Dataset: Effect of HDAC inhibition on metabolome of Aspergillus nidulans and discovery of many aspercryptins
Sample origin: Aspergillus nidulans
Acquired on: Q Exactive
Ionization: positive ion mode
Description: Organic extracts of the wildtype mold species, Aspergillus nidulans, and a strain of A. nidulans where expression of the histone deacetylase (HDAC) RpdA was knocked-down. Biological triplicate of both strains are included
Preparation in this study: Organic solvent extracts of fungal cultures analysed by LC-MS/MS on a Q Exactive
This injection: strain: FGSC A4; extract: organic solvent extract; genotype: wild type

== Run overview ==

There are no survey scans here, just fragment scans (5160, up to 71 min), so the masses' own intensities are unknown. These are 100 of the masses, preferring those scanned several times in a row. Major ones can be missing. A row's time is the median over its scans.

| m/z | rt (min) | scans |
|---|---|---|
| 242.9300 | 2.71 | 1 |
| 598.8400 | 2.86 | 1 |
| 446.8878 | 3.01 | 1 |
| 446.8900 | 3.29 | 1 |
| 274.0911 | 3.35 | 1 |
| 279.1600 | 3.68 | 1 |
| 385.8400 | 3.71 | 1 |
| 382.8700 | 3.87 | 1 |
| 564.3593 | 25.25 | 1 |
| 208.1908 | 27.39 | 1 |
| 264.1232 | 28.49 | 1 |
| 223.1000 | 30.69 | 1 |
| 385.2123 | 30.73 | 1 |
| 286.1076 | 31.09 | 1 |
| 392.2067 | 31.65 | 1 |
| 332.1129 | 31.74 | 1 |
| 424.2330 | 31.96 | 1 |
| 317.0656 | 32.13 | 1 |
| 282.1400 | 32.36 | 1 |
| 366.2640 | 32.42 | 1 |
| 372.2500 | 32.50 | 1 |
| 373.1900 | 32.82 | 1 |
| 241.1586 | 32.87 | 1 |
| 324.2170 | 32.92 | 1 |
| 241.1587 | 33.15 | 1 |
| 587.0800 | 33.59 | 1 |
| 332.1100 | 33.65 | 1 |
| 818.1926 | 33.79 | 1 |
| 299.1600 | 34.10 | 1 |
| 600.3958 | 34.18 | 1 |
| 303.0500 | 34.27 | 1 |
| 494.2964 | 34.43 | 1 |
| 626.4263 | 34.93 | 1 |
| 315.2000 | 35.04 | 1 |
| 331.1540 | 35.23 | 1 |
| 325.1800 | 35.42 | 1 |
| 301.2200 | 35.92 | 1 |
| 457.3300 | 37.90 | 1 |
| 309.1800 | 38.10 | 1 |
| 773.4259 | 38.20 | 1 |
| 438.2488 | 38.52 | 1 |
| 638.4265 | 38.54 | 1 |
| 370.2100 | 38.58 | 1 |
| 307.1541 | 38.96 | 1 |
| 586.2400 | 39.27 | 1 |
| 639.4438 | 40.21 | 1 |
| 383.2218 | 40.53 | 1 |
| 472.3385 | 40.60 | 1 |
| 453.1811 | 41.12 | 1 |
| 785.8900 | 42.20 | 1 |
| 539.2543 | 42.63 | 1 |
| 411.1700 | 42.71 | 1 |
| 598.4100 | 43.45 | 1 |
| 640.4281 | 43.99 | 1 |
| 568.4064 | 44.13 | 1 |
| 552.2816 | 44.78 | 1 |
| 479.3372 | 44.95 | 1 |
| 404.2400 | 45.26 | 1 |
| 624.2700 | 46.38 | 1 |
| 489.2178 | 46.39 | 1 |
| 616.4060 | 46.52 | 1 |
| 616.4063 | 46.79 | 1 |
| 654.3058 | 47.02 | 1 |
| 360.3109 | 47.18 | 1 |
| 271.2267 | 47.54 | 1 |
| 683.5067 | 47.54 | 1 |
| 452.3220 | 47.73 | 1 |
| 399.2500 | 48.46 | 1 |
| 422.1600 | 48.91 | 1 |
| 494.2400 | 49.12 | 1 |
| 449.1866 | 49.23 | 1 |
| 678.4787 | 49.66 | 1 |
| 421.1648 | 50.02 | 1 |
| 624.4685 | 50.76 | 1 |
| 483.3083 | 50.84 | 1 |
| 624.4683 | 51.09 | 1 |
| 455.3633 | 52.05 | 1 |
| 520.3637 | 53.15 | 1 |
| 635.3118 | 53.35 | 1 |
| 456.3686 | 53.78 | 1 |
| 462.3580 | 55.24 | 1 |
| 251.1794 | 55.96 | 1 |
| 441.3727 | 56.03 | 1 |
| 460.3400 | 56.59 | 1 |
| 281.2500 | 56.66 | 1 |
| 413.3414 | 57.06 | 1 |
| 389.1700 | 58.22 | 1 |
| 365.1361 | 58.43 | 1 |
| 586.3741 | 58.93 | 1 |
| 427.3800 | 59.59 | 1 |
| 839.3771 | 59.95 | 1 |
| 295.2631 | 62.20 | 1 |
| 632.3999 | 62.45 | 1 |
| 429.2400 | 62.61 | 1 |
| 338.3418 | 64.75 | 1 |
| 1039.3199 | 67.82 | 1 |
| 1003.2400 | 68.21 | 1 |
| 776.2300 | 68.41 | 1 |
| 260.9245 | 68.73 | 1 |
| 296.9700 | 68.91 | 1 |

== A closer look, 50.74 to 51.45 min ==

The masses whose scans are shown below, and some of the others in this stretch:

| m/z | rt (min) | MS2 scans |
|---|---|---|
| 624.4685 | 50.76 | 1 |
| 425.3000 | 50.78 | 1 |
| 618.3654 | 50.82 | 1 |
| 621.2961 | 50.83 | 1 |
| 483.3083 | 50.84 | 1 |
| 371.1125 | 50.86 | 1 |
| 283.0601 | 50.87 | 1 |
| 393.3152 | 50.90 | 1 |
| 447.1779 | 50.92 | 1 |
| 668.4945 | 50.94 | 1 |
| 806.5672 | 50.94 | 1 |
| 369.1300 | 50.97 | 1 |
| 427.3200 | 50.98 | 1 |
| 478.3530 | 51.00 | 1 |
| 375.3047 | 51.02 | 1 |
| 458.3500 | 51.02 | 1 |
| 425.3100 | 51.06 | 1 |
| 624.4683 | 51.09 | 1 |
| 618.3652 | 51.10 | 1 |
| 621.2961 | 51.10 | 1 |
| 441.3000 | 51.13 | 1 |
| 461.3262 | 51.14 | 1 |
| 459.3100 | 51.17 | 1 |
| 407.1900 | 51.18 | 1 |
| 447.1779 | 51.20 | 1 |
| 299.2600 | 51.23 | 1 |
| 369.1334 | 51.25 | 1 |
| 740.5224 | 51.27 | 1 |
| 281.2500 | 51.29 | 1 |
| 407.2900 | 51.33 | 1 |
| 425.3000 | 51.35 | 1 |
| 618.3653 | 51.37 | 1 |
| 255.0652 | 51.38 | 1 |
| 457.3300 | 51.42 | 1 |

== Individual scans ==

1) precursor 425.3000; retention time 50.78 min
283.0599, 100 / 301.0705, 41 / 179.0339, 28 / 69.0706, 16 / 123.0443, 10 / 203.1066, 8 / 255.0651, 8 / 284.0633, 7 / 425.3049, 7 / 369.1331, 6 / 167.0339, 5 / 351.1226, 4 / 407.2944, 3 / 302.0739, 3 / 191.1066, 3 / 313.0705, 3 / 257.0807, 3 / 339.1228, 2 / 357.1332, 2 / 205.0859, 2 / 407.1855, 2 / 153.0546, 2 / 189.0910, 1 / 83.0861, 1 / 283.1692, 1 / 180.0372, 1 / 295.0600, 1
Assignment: Fragments with one fitting formula: 123.0443 C7H7O2+, 69.0706 C5H9+. No confident formula. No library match.

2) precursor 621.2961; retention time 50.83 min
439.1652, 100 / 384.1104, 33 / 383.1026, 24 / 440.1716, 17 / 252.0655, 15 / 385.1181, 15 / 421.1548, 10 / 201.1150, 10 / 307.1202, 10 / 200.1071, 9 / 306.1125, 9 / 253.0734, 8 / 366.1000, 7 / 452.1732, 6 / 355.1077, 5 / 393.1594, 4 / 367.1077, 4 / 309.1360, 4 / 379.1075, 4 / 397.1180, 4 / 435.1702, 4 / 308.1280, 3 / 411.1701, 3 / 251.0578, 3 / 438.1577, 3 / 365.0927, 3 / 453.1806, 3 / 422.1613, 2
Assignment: Candidate ion formulas, none certain: C38H41N2O6+, score 0.12. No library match.

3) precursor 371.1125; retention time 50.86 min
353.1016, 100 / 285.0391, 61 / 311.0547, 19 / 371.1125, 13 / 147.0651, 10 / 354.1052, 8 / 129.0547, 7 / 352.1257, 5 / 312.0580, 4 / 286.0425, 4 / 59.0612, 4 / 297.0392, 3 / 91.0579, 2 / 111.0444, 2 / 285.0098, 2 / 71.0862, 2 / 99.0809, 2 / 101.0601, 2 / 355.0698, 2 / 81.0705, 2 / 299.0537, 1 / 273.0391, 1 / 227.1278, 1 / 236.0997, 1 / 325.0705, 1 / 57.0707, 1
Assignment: C20H19O7+; most likely C20H18O7 as [M+H]+. No structure assigned. Class: Anthracenes.
Chance of each structure for C20H18O7 [M+H]+:
- Norsolorinic acid, CCCCCC(=O)c1c(O)cc2c(c1O)C(=O)c1c(O)cc(O)cc1C2=O, p=0.36
- 5'-epi-averufanin, CC1CCCC(c2c(O)cc3c(c2O)C(=O)c2c(O)cc(O)cc2C3=O)O1, p=0.11
- CC(O)CCC1COc2cc3c(c(O)c21)C(=O)c1c(O)cc(O)cc1C3=O, p=0.04
- other, p=0.49
Annotated peaks:
- 371.1125 precursor
- 353.1016 C20H17O6+ (loss of H2O)
- 311.0547 C17H11O6+ (loss of C3H8O)
- 285.0391 C15H9O6+ (loss of C5H10O)
- 147.0651 C6H11O4+
- 129.0547 C6H9O3+

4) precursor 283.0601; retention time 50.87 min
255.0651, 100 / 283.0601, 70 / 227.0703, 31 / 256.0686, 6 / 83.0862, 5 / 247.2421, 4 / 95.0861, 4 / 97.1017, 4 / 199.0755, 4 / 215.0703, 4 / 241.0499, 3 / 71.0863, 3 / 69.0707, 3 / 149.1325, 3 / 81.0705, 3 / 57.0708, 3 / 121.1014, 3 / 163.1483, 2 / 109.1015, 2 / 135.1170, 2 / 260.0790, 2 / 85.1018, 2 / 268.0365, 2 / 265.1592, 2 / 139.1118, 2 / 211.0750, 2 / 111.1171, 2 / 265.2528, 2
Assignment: The ion is C16H11O5+.
Annotated peaks:
- 283.0601 precursor
- 255.0651 C15H11O4+ (loss of CO)
- 227.0703 C14H11O3+ (loss of C2O2)

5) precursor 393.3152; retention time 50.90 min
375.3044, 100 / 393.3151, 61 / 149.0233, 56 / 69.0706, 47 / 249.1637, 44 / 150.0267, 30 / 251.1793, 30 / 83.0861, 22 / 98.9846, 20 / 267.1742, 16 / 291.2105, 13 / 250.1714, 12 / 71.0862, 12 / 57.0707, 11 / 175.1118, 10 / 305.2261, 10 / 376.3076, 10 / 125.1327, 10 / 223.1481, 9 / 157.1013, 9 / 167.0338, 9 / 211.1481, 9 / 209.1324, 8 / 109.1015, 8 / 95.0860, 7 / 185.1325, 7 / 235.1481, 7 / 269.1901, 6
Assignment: The ion is C28H41O+.
Annotated peaks:
- 393.3151 precursor
- 375.3044 C28H39+ (loss of H2O)
- 305.2261 C23H29+ (loss of C5H12O)
- 291.2105 C22H27+ (loss of C6H14O)
- 269.1901 C19H25O+ (loss of C9H16)
- 267.1742 C19H23O+ (loss of C9H18)
- 251.1793 C19H23+ (loss of C9H18O)
- 250.1714 C19H22+•
- 249.1637 C19H21+ (loss of C9H20O)
- 235.1481 C18H19+ (loss of C10H22O)
- 223.1481 C17H19+ (loss of C11H22O)
- 211.1481 C16H19+ (loss of C12H22O)
- 209.1324 C16H17+ (loss of C12H24O)
- 185.1325 C14H17+
- 175.1118 C12H15O+
- 157.1013 C12H13+
- 125.1327 C9H17+
- 109.1015 C8H13+
- 95.0860 C7H11+
- 83.0861 C6H11+
- 71.0862 C5H11+
- 69.0706 C5H9+
- 57.0707 C4H9+

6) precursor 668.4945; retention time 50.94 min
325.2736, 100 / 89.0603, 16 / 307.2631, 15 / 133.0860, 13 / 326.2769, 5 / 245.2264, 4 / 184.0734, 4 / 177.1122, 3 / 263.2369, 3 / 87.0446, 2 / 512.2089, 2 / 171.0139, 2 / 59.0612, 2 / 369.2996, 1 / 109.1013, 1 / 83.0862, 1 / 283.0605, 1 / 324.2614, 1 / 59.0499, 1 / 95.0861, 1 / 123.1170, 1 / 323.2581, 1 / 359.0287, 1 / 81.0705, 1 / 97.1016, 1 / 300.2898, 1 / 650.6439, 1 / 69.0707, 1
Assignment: C34H70NO11+; most likely C34H66O11 as [M+NH4]+. No structure assigned.
Annotated peaks:
- 325.2736 C20H37O3+
- 307.2631 C20H35O2+
- 245.2264 C18H29+
- 133.0860 C6H13O3+
- 89.0603 C4H9O2+

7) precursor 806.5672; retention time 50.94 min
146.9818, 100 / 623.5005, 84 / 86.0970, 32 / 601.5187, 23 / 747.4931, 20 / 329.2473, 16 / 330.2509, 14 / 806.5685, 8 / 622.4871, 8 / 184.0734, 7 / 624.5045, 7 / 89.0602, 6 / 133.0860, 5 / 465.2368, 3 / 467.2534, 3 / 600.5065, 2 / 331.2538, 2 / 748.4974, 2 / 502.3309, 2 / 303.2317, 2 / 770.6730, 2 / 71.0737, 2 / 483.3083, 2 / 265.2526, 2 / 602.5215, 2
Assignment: Tentative composition C44H82NNaO8P+. Class: Glycerophospholipids.
Annotated peaks:
- 806.5685 precursor
- 747.4931 C41H73NaO8P+ (loss of C3H9N)
- 146.9818 C2H5NaO4P+
- 86.0970 C5H12N+

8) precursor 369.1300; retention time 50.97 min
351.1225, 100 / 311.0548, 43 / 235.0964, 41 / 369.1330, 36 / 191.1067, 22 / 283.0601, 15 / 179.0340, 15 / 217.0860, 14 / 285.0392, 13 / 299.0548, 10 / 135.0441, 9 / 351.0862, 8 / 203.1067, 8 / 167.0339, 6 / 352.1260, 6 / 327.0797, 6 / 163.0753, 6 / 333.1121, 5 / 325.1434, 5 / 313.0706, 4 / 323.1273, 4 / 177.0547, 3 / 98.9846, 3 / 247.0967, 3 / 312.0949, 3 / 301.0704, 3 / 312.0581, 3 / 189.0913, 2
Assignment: Reads as calcium adduct ion (CaC13H26N2O6Na+).

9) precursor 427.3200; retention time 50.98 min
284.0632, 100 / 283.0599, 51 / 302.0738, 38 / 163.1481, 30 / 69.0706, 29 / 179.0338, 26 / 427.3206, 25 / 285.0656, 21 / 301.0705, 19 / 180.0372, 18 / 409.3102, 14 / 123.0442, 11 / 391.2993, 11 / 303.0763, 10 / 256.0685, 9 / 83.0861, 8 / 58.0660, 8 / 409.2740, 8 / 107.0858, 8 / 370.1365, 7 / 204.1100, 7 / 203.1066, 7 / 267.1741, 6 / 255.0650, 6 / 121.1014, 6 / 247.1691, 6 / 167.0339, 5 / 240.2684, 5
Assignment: Neutral losses: H2O to 409.3102, 2 H2O to 391.2993. Fragments with one fitting formula: 163.1481 C12H19+, 123.0442 C7H7O2+, 121.1014 C9H13+, 107.0858 C8H11+, 83.0861 C6H11+, 69.0706 C5H9+, 58.0660 C3H8N+. No confident formula. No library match.

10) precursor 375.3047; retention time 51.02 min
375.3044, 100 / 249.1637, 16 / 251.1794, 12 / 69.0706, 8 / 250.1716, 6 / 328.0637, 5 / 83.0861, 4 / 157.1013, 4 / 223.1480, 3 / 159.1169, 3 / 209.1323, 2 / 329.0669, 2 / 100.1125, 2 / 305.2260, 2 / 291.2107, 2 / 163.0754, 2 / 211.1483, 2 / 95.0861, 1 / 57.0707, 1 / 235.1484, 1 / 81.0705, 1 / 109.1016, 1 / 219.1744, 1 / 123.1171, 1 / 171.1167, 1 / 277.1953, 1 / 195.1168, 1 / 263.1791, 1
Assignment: The ion is C28H39+.
Annotated peaks:
- 375.3044 precursor
- 305.2260 C23H29+ (loss of C5H10)
- 291.2107 C22H27+ (loss of C6H12)
- 277.1953 C21H25+ (loss of C7H14)
- 251.1794 C19H23+ (loss of C9H16)
- 250.1716 C19H22+•
- 249.1637 C19H21+ (loss of C9H18)
- 235.1484 C18H19+ (loss of C10H20)
- 223.1480 C17H19+ (loss of C11H20)
- 211.1483 C16H19+ (loss of C12H20)
- 209.1323 C16H17+ (loss of C12H22)
- 195.1168 C15H15+ (loss of C13H24)
- 171.1167 C13H15+
- 159.1169 C12H15+
- 157.1013 C12H13+
- 123.1171 C9H15+
- 109.1016 C8H13+
- 95.0861 C7H11+
- 83.0861 C6H11+
- 81.0705 C6H9+
- 69.0706 C5H9+
- 57.0707 C4H9+

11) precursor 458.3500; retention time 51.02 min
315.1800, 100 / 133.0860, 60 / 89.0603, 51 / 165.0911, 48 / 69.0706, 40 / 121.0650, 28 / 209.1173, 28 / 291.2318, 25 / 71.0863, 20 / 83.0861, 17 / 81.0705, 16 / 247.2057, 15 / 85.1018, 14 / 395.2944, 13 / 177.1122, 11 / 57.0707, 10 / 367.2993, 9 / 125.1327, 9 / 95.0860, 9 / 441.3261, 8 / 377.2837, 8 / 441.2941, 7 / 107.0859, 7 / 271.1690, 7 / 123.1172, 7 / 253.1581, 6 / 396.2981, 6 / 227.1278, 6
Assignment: C25H48NO6+; most likely C25H44O6 as [M+NH4]+. No structure assigned. Class: Benzene and substituted derivatives.
Chance of each structure for C25H44O6 [M+NH4]+:
- CCCCCCC(C)(C)c1ccc(OCCOCCOCCOCCOCCO)cc1, p=0.28
- CCCCCCCCCc1ccc(OCCOCCOCCOCCOCCO)cc1, p=0.14
- other, p=0.58
Annotated peaks:
- 315.1800 C16H27O6+ (loss of C9H21N)
- 247.2057 C17H27O+
- 227.1278 C12H19O4+
- 209.1173 C12H17O3+
- 165.0911 C10H13O2+
- 125.1327 C9H17+
- 123.1172 C9H15+
- 121.0650 C8H9O+
- 107.0859 C8H11+
- 95.0860 C7H11+
- 85.1018 C6H13+
- 83.0861 C6H11+
- 81.0705 C6H9+
- 71.0863 C5H11+
- 69.0706 C5H9+
- 57.0707 C4H9+

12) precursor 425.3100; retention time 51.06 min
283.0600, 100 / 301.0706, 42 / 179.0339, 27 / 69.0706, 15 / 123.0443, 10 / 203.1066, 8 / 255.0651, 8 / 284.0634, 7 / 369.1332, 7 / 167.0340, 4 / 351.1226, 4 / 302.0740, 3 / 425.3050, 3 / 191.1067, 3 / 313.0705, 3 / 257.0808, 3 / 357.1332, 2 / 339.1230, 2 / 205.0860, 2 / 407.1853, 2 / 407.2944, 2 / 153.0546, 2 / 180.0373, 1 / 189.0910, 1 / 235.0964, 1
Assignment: Fragments with one fitting formula: 123.0443 C7H7O2+, 69.0706 C5H9+. No confident formula. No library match.

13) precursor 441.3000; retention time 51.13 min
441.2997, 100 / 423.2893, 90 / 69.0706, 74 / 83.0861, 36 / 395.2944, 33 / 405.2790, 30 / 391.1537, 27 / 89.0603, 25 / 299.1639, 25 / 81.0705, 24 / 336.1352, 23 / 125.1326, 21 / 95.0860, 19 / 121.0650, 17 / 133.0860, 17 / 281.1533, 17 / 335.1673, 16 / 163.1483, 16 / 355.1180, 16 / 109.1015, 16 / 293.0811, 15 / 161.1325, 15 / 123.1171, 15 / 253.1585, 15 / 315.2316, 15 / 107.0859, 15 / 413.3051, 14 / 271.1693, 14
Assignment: Neutral losses: H2O to 423.2893, CO to 413.3051, 2 H2O to 405.2790, CH2O2 to 395.2944. Fragments with one fitting formula: 163.1483 C12H19+, 161.1325 C12H17+, 125.1326 C9H17+, 123.1171 C9H15+, 121.0650 C8H9O+, 109.1015 C8H13+, 107.0859 C8H11+, 95.0860 C7H11+, 89.0603 C4H9O2+, 83.0861 C6H11+, 81.0705 C6H9+, 69.0706 C5H9+. No confident formula. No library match.

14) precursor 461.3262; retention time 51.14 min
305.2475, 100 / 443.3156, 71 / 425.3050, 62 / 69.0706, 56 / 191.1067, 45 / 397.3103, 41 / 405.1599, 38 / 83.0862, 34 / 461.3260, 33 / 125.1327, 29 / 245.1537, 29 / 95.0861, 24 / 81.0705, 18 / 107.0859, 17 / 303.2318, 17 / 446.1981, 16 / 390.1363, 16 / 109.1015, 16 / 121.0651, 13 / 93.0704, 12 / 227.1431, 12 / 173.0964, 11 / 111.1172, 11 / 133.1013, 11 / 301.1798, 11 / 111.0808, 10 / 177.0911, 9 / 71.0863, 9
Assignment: The ion is C28H45O5+.
Annotated peaks:
- 461.3260 precursor
- 443.3156 C28H43O4+ (loss of H2O)
- 425.3050 C28H41O3+ (loss of 2 H2O)
- 397.3103 C27H41O2+ (loss of CH2O2 + H2O)
- 305.2475 C20H33O2+ (loss of C8H12O3)
- 303.2318 C20H31O2+ (loss of C8H14O3)
- 301.1798 C19H25O3+ (loss of C9H20O2)
- 245.1537 C16H21O2+
- 227.1431 C16H19O+
- 191.1067 C12H15O2+
- 177.0911 C11H13O2+
- 173.0964 C12H13O+
- 133.1013 C10H13+
- 125.1327 C9H17+
- 121.0651 C8H9O+
- 111.1172 C8H15+
- 111.0808 C7H11O+
- 109.1015 C8H13+
- 107.0859 C8H11+
- 95.0861 C7H11+
- 93.0704 C7H9+
- 83.0862 C6H11+
- 81.0705 C6H9+
- 71.0863 C5H11+
- 69.0706 C5H9+

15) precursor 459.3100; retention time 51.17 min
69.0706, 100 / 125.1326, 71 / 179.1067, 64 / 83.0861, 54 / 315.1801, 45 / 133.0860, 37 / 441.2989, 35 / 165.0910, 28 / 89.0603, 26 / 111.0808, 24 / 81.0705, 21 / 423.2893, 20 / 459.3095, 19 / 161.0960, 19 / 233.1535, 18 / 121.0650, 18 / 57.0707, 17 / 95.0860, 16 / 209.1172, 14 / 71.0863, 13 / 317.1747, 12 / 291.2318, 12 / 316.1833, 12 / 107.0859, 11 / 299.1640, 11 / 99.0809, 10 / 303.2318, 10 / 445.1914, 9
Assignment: C28H43O5+; most likely C28H42O5 as [M+H]+. No structure assigned.
Annotated peaks:
- 459.3095 precursor
- 423.2893 C28H39O3+ (loss of 2 H2O)
- 317.1747 C19H25O4+ (loss of C9H18O)
- 303.2318 C20H31O2+ (loss of C8H12O3)
- 299.1640 C19H23O3+ (loss of C9H20O2)
- 291.2318 C19H31O2+ (loss of C9H12O3)
- 233.1535 C15H21O2+
- 209.1172 C12H17O3+
- 179.1067 C11H15O2+
- 165.0910 C10H13O2+
- 161.0960 C11H13O+
- 125.1326 C9H17+
- 121.0650 C8H9O+
- 111.0808 C7H11O+
- 107.0859 C8H11+
- 99.0809 C6H11O+
- 95.0860 C7H11+
- 83.0861 C6H11+
- 81.0705 C6H9+
- 71.0863 C5H11+
- 69.0706 C5H9+
- 57.0707 C4H9+

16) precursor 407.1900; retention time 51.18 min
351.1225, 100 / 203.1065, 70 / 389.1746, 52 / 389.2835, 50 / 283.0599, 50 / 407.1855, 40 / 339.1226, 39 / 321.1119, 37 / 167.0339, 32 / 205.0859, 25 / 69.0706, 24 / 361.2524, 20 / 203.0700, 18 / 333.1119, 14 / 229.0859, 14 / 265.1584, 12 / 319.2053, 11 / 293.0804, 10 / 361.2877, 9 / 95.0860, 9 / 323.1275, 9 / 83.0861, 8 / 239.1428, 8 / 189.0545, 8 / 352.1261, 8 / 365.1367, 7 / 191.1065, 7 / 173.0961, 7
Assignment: Reads as calcium adduct ion (CaC16H35N2O5S+).

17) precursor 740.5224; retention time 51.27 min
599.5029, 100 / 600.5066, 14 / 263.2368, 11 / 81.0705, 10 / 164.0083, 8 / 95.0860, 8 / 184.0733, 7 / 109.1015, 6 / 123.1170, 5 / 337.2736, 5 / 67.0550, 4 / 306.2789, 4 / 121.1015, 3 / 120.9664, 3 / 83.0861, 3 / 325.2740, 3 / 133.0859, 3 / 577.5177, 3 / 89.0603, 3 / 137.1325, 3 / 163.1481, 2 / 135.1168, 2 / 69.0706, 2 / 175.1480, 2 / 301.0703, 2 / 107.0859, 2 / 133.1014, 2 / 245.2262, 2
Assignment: The ion is C41H75NO8P+. Class: Glycerophospholipids.
Annotated peaks:
- 599.5029 C39H67O4+ (loss of C2H8NO4P)
- 337.2736 C21H37O3+
- 306.2789 C20H36NO+
- 263.2368 C18H31O+
- 184.0733 C5H15NO4P+
- 123.1170 C9H15+
- 109.1015 C8H13+
- 95.0860 C7H11+
- 81.0705 C6H9+
- 67.0550 C5H7+

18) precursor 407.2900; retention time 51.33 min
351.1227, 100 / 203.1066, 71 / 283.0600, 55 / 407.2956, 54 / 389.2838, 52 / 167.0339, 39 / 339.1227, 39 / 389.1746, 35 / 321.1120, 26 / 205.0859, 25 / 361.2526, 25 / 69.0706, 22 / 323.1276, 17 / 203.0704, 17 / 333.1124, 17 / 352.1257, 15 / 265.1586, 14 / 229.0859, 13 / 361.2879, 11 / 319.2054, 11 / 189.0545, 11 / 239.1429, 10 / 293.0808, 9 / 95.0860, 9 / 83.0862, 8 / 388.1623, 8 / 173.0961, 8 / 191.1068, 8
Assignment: Fragments with one fitting formula: 95.0860 C7H11+, 83.0862 C6H11+, 69.0706 C5H9+. No confident formula. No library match.

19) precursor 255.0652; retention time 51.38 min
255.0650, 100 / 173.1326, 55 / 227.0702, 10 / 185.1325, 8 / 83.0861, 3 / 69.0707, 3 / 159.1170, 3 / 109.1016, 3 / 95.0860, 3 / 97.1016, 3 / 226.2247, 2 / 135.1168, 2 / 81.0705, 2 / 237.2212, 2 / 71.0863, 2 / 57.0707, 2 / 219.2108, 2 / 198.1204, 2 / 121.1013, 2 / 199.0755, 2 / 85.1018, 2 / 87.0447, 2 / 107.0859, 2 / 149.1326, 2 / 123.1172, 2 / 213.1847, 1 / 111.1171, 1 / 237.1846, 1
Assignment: The ion is C15H11O4+. Possibly formed in the source.

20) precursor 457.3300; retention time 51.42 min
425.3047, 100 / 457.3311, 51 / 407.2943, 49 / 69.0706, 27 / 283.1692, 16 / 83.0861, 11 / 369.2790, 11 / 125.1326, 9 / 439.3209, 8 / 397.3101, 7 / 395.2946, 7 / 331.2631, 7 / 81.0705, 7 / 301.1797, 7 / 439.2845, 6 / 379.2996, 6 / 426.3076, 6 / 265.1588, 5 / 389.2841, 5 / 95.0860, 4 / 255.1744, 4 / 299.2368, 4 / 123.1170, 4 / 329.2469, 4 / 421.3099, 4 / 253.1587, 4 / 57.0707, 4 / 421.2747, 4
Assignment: Neutral losses: CH4O to 425.3047. Candidate ion formulas, none certain: C29H45O4+, score 0.83. Under C29H45O4+: peaks explained: 439.3209 C29H43O3+, 425.3047 C28H41O3+, 407.2943 C28H39O2+, 397.3101 C27H41O2+, 395.2946 C27H39O2+, 389.2841 C28H37O+, 379.2996 C27H39O+, 369.2790 C25H37O2+, 331.2631 C22H35O2+, 301.1797 C19H25O3+, 299.2368 C21H31O+, 283.1692 C19H23O2+, 255.1744 C18H23O+, 125.1326 C9H17+, 123.1170 C9H15+, 95.0860 C7H11+, 83.0861 C6H11+, 81.0705 C6H9+, 69.0706 C5H9+. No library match.

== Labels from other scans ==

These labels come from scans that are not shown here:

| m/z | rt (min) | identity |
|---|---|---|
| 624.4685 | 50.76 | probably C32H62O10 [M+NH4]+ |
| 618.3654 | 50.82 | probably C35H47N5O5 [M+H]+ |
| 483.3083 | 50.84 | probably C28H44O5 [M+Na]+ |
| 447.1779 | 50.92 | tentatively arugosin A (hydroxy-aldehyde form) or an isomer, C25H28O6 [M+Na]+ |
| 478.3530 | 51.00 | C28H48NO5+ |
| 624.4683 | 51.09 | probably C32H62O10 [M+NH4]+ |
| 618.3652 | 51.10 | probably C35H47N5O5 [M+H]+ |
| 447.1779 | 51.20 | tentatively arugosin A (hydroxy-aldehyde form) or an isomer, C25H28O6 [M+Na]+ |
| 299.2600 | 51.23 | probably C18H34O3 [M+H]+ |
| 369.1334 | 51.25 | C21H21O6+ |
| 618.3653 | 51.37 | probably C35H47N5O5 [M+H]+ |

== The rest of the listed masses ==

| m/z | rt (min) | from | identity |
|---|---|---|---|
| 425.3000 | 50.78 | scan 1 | no label |
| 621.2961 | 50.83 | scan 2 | no label |
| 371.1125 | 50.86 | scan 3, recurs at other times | probably C20H18O7 [M+H]+ (perhaps background, or a peak's tail) |
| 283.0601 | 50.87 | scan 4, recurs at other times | C16H11O5+ (perhaps background, or a peak's tail) |
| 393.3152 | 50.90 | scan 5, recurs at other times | C28H41O+ (perhaps background, or a peak's tail) |
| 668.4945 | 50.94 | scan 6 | probably C34H66O11 [M+NH4]+ |
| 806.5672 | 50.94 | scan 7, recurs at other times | tentatively C44H82NNaO8P+ (perhaps background, or a peak's tail) |
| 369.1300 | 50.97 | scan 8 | probably a calcium adduct ion |
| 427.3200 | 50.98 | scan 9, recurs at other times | no label (perhaps background, or a peak's tail) |
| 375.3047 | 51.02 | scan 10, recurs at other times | C28H39+ (perhaps background, or a peak's tail) |
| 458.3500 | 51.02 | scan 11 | probably C25H44O6 [M+NH4]+ |
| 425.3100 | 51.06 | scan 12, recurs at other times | no label (perhaps background, or a peak's tail) |
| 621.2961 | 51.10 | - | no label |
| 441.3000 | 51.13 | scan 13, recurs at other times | no label (perhaps background, or a peak's tail) |
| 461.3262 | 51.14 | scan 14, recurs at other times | C28H45O5+ (perhaps background, or a peak's tail) |
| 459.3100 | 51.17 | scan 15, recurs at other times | probably C28H42O5 [M+H]+ (perhaps background, or a peak's tail) |
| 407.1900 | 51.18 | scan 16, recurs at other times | probably a calcium adduct ion (perhaps background, or a peak's tail) |
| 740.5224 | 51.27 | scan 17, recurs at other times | C41H75NO8P+ (perhaps background, or a peak's tail) |
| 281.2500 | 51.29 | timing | probably [M+H-H2O]+ of the molecule that gives 299.2600 (C18H34O3) |
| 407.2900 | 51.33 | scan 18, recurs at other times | no label (perhaps background, or a peak's tail) |
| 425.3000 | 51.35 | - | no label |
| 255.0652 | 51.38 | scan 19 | probably C15H11O4+ |
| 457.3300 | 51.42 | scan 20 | no label |

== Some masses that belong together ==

- At 51.23 min, 2 masses probably come from one molecule, C18H34O3: 299.2600 [M+H]+ and 281.2500 [M+H-H2O]+.